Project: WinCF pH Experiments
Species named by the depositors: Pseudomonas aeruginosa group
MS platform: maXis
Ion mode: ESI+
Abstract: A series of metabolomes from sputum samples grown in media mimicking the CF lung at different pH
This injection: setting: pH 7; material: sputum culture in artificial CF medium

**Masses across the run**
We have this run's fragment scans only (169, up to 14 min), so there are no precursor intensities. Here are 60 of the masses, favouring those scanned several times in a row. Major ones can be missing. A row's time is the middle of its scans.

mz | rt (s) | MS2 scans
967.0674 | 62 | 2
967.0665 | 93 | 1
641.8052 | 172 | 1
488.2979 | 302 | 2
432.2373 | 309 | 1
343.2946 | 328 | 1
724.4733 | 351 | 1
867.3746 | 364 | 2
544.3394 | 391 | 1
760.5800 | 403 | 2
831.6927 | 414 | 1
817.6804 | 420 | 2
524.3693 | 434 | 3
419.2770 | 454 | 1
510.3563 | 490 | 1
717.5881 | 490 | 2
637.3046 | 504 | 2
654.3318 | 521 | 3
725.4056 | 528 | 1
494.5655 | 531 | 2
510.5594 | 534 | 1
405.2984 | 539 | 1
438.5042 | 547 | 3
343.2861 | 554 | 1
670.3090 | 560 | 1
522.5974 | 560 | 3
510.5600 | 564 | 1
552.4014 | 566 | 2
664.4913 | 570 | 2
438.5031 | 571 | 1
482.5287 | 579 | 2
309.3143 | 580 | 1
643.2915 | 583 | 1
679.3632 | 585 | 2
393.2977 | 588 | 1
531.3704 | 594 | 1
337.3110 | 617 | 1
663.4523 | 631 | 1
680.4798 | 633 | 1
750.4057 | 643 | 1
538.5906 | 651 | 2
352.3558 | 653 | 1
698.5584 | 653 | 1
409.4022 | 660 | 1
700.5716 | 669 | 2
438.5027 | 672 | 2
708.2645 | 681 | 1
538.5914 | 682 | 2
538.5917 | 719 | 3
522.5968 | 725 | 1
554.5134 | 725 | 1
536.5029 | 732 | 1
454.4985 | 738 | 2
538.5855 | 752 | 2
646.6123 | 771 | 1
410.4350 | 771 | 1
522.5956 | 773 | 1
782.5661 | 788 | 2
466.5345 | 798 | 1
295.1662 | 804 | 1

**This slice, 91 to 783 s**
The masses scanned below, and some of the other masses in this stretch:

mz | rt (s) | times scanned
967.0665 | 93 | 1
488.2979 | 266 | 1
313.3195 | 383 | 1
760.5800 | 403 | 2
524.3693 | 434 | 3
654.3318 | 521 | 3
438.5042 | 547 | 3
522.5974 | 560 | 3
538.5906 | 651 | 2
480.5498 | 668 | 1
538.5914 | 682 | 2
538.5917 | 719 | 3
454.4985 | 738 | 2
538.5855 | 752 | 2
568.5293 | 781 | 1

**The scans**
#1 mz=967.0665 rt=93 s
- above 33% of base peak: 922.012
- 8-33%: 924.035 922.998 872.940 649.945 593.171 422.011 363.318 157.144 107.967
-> Precursor loses C2H7N to 922.012. Fragments with one fitting formula: 157.144 C7H17N4+. No formula scored well. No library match.

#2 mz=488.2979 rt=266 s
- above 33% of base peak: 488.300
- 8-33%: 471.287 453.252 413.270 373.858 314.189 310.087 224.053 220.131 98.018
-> Best ion formula, uncertain: C26H43NNaO6+. This scan alone may not settle the call.

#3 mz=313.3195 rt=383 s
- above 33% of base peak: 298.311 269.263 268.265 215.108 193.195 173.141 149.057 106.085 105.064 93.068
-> Fragments with one fitting formula: 106.085 C4H12NO2+. No formula scored well. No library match.

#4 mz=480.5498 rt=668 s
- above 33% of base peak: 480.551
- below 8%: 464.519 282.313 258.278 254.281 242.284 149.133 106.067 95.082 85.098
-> Best ion formula, uncertain: C33H70N+.

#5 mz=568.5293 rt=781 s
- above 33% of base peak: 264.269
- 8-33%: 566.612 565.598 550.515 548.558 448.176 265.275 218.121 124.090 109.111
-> Composition C35H70NO4+; not identified further. Much of the strong signal is not assigned to this ion.

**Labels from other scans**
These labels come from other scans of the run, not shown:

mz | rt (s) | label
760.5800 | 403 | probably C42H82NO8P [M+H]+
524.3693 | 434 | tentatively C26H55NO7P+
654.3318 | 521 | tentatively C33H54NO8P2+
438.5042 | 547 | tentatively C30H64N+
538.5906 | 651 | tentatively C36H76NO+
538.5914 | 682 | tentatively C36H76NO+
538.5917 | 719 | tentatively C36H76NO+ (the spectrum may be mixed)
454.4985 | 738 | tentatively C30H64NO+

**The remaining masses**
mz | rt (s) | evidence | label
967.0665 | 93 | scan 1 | unknown
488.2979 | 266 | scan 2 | tentatively C26H43NNaO6+
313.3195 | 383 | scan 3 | unknown
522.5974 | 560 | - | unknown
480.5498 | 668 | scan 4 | tentatively C33H70N+
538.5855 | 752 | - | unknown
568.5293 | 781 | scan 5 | probably C35H70NO4+ (the spectrum may be mixed)